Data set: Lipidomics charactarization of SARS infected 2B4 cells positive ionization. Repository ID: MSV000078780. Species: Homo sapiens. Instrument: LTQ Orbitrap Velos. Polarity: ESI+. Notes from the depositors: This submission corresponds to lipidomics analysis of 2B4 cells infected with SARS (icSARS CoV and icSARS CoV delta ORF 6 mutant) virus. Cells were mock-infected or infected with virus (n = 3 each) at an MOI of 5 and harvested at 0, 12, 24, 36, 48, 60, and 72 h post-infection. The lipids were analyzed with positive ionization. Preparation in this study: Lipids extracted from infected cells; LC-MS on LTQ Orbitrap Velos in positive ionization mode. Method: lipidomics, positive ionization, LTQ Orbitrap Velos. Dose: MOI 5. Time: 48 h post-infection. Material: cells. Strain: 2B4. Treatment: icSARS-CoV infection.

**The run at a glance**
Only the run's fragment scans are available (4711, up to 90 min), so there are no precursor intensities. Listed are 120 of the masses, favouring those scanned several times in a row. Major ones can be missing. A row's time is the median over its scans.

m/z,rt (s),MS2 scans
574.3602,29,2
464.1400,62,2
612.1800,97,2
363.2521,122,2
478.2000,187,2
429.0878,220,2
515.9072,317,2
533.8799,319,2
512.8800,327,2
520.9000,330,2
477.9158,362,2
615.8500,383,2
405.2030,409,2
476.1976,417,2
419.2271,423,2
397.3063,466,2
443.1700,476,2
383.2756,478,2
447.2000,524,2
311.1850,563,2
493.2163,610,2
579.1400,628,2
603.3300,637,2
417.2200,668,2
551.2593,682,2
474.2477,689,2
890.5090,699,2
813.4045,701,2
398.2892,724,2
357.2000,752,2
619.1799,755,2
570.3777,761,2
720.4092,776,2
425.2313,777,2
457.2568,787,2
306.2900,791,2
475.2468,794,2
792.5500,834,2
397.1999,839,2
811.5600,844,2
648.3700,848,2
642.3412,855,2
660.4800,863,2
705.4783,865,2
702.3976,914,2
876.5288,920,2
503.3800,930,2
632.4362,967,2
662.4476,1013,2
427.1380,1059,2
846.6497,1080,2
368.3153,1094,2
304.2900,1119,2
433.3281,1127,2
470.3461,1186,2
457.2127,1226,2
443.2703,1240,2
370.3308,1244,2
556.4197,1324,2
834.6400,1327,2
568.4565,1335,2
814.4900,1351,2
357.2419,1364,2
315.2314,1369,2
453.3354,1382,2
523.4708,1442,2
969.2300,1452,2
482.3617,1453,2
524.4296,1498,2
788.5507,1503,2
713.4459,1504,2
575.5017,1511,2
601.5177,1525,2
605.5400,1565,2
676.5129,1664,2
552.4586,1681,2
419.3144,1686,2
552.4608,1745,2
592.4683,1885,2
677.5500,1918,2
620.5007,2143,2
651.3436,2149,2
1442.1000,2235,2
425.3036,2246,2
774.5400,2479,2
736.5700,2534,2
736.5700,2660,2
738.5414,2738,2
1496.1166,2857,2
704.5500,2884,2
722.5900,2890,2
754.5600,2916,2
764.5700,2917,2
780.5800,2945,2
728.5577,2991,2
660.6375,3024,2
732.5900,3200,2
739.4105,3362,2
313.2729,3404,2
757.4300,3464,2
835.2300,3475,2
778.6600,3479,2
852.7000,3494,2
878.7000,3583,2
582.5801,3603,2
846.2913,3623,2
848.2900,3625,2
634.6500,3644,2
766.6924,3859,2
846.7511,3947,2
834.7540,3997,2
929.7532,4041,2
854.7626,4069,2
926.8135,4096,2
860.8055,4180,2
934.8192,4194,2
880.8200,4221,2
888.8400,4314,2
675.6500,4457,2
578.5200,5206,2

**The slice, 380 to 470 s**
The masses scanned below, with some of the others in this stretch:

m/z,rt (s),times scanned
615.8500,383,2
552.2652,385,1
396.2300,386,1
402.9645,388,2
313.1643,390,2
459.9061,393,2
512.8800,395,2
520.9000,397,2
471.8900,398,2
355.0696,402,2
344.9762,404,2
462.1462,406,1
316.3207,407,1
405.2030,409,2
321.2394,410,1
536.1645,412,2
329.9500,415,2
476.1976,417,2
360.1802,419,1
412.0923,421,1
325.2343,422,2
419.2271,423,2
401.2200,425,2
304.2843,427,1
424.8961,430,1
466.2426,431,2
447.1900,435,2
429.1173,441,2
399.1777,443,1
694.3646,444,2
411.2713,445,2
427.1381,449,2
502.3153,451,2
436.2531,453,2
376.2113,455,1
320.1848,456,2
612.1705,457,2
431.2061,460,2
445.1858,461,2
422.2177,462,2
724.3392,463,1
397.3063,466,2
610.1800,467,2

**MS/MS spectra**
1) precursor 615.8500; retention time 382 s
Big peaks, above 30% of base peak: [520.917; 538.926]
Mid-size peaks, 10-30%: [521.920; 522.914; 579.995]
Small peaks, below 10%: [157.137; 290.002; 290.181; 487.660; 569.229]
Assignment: Reads as inorganic or metal-containing ion. (p = 0.80)

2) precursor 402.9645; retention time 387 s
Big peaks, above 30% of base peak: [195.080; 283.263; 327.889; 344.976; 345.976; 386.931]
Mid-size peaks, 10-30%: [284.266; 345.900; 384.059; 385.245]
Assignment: Reads as inorganic or metal-containing ion. A better scan would help confirm this. (p = 0.71)

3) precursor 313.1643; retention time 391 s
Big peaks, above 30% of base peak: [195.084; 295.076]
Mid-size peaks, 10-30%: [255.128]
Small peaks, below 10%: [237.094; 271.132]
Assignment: Best ion formula, uncertain: C16H25O6+. A better scan would help confirm this. Some main peaks are unassigned, so the spectrum may be mixed.

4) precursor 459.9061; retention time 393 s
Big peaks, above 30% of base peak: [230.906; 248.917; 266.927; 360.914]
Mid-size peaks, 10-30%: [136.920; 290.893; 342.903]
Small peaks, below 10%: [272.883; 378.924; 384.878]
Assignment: Reads as inorganic or metal-containing ion. (p = 0.80)

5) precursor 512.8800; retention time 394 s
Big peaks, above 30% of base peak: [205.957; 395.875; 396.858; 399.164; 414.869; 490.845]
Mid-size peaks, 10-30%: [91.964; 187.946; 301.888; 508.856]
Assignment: Reads as inorganic or metal-containing ion. (p = 0.80)

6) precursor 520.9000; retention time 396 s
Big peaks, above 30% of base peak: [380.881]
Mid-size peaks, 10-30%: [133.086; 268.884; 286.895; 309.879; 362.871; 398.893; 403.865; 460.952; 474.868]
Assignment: Reads as inorganic or metal-containing ion. (p = 0.80)

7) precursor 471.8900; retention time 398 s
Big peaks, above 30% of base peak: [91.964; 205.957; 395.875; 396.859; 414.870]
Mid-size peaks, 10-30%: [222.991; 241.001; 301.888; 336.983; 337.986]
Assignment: Reads as inorganic or metal-containing ion. (p = 0.80)

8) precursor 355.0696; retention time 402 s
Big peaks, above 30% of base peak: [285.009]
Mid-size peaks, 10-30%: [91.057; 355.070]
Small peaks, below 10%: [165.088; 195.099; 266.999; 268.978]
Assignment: Reads as siloxane background ion. (p = 0.95)

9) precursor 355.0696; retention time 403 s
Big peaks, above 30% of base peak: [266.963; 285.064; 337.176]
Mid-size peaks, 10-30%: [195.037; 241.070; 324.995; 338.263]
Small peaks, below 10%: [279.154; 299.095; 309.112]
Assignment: Reads as siloxane background ion. A better scan would help confirm this. (p = 0.93)

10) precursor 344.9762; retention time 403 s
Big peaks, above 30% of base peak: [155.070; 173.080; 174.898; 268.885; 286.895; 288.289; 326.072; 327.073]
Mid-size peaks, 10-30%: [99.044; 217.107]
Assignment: By mass alone: 99.044 C5H7O2+.

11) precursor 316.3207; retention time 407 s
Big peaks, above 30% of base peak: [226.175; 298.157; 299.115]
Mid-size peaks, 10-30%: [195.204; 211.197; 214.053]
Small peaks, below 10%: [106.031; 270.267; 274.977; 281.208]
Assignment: Best ion formula, uncertain: C19H42NO2+. Some main peaks are unassigned, so the spectrum may be mixed.

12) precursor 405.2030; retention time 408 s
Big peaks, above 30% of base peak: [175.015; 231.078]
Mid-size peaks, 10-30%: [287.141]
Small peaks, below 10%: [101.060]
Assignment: Tentative formulas, best first: C19H34O7P+, score 0.54; C24H30NaO4+, score 0.14. If right, neutral C19H33O7P, [M+H]+. If C19H34O7P+: fragments: 287.141 C14H24O4P+, 231.078 C10H16O4P+, 175.015 C6H8O4P+, 101.060 C5H9O2+.

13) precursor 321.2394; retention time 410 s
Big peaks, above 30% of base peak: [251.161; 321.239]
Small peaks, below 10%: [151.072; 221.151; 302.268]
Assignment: Best ion formula, uncertain: C18H34NaO3+. A better scan would help confirm this. (p = 0.83).
Peak assignments: 321.239 precursor | 251.161 C13H24NaO3+ (loss of C5H10) | 221.151 C12H22NaO2+ | 151.072 C7H12NaO2+

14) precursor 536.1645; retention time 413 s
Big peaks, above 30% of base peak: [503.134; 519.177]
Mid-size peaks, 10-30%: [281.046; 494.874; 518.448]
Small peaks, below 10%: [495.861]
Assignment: Reads as siloxane background ion. A better scan would help confirm this. (p = 0.93)

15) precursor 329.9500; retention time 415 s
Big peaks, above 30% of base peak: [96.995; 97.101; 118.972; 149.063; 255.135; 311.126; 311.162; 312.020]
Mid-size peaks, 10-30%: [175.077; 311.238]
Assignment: By mass alone: 97.101 C7H13+.

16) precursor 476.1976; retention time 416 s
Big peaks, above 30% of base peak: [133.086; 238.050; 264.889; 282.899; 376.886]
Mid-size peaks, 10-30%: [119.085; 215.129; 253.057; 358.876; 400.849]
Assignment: By mass alone: 133.086 C6H13O3+, 119.085 C9H11+. Commonly read as 133.086 (polyethylene glycol unit), though other structures fit.

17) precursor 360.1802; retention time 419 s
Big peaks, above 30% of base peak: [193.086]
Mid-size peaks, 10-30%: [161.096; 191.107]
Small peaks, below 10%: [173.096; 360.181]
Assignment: Composition C20H26NO5+; not identified further. (p = 0.99). Class: Benzene and substituted derivatives.
Peak assignments: 360.181 precursor | 193.086 C11H13O3+ | 191.107 C12H15O2+ | 173.096 C12H13O+ | 161.096 C11H13O+

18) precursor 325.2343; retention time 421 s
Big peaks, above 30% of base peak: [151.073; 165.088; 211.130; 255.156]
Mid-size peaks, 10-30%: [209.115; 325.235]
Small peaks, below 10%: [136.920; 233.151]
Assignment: Tentative formulas, best first: C17H34NaO4+, score 0.10.

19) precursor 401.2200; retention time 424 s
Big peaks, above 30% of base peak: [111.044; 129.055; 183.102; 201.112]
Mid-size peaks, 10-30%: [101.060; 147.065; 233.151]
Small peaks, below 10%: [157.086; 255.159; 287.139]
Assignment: Possibly a dimer of the ion at 201.112. By mass alone: 157.086 C8H13O3+, 147.065 C6H11O4+, 129.055 C6H9O3+, 111.044 C6H7O2+, 101.060 C5H9O2+.

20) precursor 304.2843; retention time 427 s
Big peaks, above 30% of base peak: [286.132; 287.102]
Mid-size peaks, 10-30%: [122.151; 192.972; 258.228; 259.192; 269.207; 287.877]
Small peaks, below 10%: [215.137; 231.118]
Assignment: Composition C17H38NO3+; not identified further. A better scan would help confirm this. Some main peaks are unassigned, so the spectrum may be mixed.

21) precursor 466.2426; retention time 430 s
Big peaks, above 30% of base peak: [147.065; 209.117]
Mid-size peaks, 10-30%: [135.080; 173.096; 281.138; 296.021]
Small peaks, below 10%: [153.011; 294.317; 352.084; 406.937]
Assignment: Best ion formula, uncertain: C24H36NO8+. (p = 0.74).
Peak assignments: 281.138 C15H21O5+ | 209.117 C12H17O3+ | 173.096 C12H13O+ | 147.065 C6H11O4+ | 135.080 C9H11O+

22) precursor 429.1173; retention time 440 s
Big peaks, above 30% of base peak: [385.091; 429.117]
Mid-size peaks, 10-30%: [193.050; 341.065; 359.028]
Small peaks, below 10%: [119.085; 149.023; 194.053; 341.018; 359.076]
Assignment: Ion C22H21O9+, likely [M+H]+ of C22H20O9; structure open. (p = 0.81). Class: Carboxylic acids and derivatives.
Possible structures for C22H20O9 [M+H]+ (probability): 0.40 O=C1OCCOCCOC(=O)c2ccc(cc2)C(=O)OCCOC(=O)c2ccc1cc2 | 0.21 O=C1OCCOCCOC(=O)c2cccc(c2)C(=O)OCCOC(=O)c2cccc1c2 | 0.05 O=C1OCCOCCOC(=O)c2ccccc2C(=O)OCCOC(=O)c2ccccc21 | 0.34 not listed
Peak assignments: 429.117 precursor | 385.091 C20H17O8+ (loss of C2H4O) | 359.076 C18H15O8+ (loss of C4H6O) | 341.065 C18H13O7+ (loss of C4H8O2) | 193.050 C10H9O4+ | 149.023 C8H5O3+ | 119.085 C9H11+

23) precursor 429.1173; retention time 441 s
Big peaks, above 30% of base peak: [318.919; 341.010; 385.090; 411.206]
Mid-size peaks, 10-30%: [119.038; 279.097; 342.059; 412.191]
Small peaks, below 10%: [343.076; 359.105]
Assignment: Best ion formula, uncertain: C22H21O9+. A better scan would help confirm this. Some main peaks are unassigned, so the spectrum may be mixed.

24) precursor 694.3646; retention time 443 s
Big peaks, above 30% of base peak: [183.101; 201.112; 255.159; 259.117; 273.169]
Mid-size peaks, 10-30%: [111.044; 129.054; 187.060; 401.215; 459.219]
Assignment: By mass alone: 129.054 C6H9O3+, 111.044 C6H7O2+.

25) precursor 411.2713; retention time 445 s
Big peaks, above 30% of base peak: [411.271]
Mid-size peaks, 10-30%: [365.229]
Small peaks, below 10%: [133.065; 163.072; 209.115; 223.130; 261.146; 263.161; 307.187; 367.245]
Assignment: Precursor loses C2H6O to 365.229.

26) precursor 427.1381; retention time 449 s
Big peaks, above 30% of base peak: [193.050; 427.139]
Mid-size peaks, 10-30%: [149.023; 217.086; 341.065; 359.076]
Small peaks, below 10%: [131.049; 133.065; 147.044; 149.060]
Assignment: Best ion formula, uncertain: C23H23O8+. (p = 0.80).
Peak assignments: 427.139 precursor | 359.076 C18H15O8+ (loss of C5H8) | 341.065 C18H13O7+ (loss of C5H10O) | 217.086 C13H13O3+ | 193.050 C10H9O4+ | 149.060 C9H9O2+ | 149.023 C8H5O3+ | 147.044 C9H7O2+ | 133.065 C9H9O+ | 131.049 C9H7O+

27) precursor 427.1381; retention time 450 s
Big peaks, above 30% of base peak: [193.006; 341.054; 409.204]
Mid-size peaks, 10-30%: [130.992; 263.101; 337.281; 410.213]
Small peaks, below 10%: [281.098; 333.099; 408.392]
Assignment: Best ion formula, uncertain: C23H23O8+. A better scan would help confirm this. Some main peaks are unassigned, so the spectrum may be mixed.

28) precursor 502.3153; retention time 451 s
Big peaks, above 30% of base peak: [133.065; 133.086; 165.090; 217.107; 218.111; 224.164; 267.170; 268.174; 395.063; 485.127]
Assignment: Best ion formula, uncertain: C29H44NO6+.

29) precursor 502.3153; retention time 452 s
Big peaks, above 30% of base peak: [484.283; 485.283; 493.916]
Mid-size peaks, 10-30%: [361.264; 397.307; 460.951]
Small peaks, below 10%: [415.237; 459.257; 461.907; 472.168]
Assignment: Best ion formula, uncertain: C29H44NO6+. A better scan would help confirm this.

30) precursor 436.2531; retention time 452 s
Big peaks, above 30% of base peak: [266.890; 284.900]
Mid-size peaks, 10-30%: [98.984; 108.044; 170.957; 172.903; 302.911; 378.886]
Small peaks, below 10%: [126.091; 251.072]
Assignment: By mass alone: 126.091 C7H12NO+, 108.044 C6H6NO+.

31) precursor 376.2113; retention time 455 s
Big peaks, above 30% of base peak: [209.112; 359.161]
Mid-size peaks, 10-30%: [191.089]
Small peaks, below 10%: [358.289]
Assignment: Best ion formula, uncertain: C21H30NO5+. Some main peaks are unassigned, so the spectrum may be mixed.

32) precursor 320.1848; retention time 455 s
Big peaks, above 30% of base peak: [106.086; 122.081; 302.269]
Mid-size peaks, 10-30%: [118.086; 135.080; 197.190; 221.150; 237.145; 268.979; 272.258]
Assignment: By mass alone: 135.080 C9H11O+, 122.081 C4H12NO3+, 118.086 C5H12NO2+, 106.086 C4H12NO2+.

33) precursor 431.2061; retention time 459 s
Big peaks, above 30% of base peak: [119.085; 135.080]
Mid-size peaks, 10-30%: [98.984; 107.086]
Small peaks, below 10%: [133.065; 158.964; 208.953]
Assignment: Composition C24H31O7+; not identified further. (p = 0.98).
Peak assignments: 135.080 C9H11O+ | 133.065 C9H9O+ | 119.085 C9H11+ | 107.086 C8H11+

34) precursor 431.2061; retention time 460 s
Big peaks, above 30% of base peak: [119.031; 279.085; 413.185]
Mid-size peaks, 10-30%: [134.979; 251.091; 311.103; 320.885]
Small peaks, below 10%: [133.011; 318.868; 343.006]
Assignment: Composition C24H31O7+; not identified further. A better scan would help confirm this. Some main peaks are unassigned, so the spectrum may be mixed.

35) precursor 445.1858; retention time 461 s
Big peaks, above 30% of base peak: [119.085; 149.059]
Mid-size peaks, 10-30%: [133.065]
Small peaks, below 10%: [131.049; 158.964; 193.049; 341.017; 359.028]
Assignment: Ion C24H29O8+, likely [M+H]+ of C24H28O8; structure open. (p = 0.91).
Peak assignments: 193.049 C10H9O4+ | 149.059 C9H9O2+ | 133.065 C9H9O+ | 131.049 C9H7O+ | 119.085 C9H11+

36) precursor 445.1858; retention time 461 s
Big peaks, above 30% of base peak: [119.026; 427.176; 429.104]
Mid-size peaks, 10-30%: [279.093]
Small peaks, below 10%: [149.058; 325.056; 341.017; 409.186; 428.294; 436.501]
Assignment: Composition C24H29O8+; not identified further. A better scan would help confirm this. Some main peaks are unassigned, so the spectrum may be mixed.

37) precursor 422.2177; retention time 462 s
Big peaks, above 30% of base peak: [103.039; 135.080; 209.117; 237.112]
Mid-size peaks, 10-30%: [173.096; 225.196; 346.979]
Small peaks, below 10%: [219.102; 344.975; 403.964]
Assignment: Ion C22H32NO7+, likely [M+NH4]+ of C22H28O7; structure open. (p = 0.96). Class: Benzene and substituted derivatives.
Possible structures for C22H28O7 [M+NH4]+ (probability): 0.19 CC(C)(c1ccc(OCC(O)CO)cc1)c1ccc(OCC(O)COC=O)cc1 (in silico) | 0.03 CC(C)(c1ccc(OCC(O)CO)cc1)c1ccc(OCC(CO)OC=O)cc1 (in silico) | 0.78 not listed
Peak assignments: 237.112 C13H17O4+ | 219.102 C13H15O3+ | 209.117 C12H17O3+ | 173.096 C12H13O+ | 135.080 C9H11O+ | 103.039 C4H7O3+

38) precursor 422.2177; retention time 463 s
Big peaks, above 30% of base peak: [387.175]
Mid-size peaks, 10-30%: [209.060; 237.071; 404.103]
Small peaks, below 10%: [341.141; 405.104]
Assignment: Composition C22H32NO7+; not identified further. A better scan would help confirm this.

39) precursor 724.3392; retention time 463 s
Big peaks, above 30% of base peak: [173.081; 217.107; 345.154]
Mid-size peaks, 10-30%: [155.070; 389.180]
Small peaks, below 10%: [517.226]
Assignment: Ion C32H54NO17+, likely [M+NH4]+ of C32H50O17; structure open. (p = 0.74).
Peak assignments: 517.226 C24H37O12+ | 389.180 C18H29O9+ | 345.154 C16H25O8+ | 217.107 C10H17O5+ | 173.081 C8H13O4+ | 155.070 C8H11O3+

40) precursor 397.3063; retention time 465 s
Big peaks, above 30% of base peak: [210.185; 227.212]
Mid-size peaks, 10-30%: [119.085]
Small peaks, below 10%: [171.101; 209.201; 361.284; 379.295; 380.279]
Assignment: Composition C22H41N2O4+; not identified further. (p = 0.97).
Peak assignments: 380.279 C22H38NO4+ (loss of NH3) | 379.295 C22H39N2O3+ (loss of H2O) | 361.284 C22H37N2O2+ (loss of 2 H2O) | 227.212 C13H27N2O+ | 210.185 C13H24NO+ | 209.201 C13H25N2+ | 171.101 C9H15O3+ | 119.085 C9H11+

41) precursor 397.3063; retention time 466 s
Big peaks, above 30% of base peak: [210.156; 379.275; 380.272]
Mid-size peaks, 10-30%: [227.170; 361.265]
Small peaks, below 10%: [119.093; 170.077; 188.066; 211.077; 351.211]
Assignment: Composition C22H41N2O4+; not identified further. A better scan would help confirm this. Some main peaks are unassigned, so the spectrum may be mixed.

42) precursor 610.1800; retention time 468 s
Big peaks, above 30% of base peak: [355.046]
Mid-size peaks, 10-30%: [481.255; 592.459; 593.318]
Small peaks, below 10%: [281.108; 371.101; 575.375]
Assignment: Reads as siloxane background ion. A better scan would help confirm this. (p = 0.93)

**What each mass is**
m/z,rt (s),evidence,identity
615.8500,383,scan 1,probably an inorganic or metal-containing ion
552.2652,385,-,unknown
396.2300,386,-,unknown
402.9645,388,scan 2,probably an inorganic or metal-containing ion
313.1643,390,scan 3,tentatively C16H25O6+ (the spectrum may be mixed)
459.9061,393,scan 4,probably an inorganic or metal-containing ion
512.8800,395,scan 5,probably an inorganic or metal-containing ion
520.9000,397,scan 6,probably an inorganic or metal-containing ion
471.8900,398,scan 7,probably an inorganic or metal-containing ion
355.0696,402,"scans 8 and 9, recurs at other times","probably a siloxane background ion (perhaps background, or a peak's tail)"
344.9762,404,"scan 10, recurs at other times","unknown (perhaps background, or a peak's tail)"
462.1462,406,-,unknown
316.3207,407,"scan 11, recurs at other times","tentatively C19H42NO2+ (the spectrum may be mixed) (perhaps background, or a peak's tail)"
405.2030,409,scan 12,unknown
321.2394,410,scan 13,tentatively C18H34NaO3+
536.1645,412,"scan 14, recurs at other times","probably a siloxane background ion (perhaps background, or a peak's tail)"
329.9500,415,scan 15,unknown
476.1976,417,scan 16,unknown
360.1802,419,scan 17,C20H26NO5+
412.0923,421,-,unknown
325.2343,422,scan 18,unknown
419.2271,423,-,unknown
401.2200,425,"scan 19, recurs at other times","unknown (perhaps background, or a peak's tail)"
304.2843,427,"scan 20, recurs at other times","probably C17H38NO3+ (the spectrum may be mixed) (perhaps background, or a peak's tail)"
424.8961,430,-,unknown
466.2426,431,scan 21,tentatively C24H36NO8+
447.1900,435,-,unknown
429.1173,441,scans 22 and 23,probably C22H20O9 [M+H]+
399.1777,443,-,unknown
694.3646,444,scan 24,unknown
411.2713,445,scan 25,unknown
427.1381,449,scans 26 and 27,tentatively C23H23O8+
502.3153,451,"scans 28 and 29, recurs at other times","tentatively C29H44NO6+ (perhaps background, or a peak's tail)"
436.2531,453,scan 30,unknown
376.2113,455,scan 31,tentatively C21H30NO5+ (the spectrum may be mixed)
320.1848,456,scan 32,unknown
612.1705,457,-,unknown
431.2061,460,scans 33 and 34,C24H31O7+
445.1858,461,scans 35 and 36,probably C24H28O8 [M+H]+
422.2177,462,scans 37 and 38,probably C22H28O7 [M+NH4]+
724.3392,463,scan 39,probably C32H50O17 [M+NH4]+
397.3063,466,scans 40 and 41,C22H41N2O4+
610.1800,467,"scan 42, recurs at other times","probably a siloxane background ion (perhaps background, or a peak's tail)"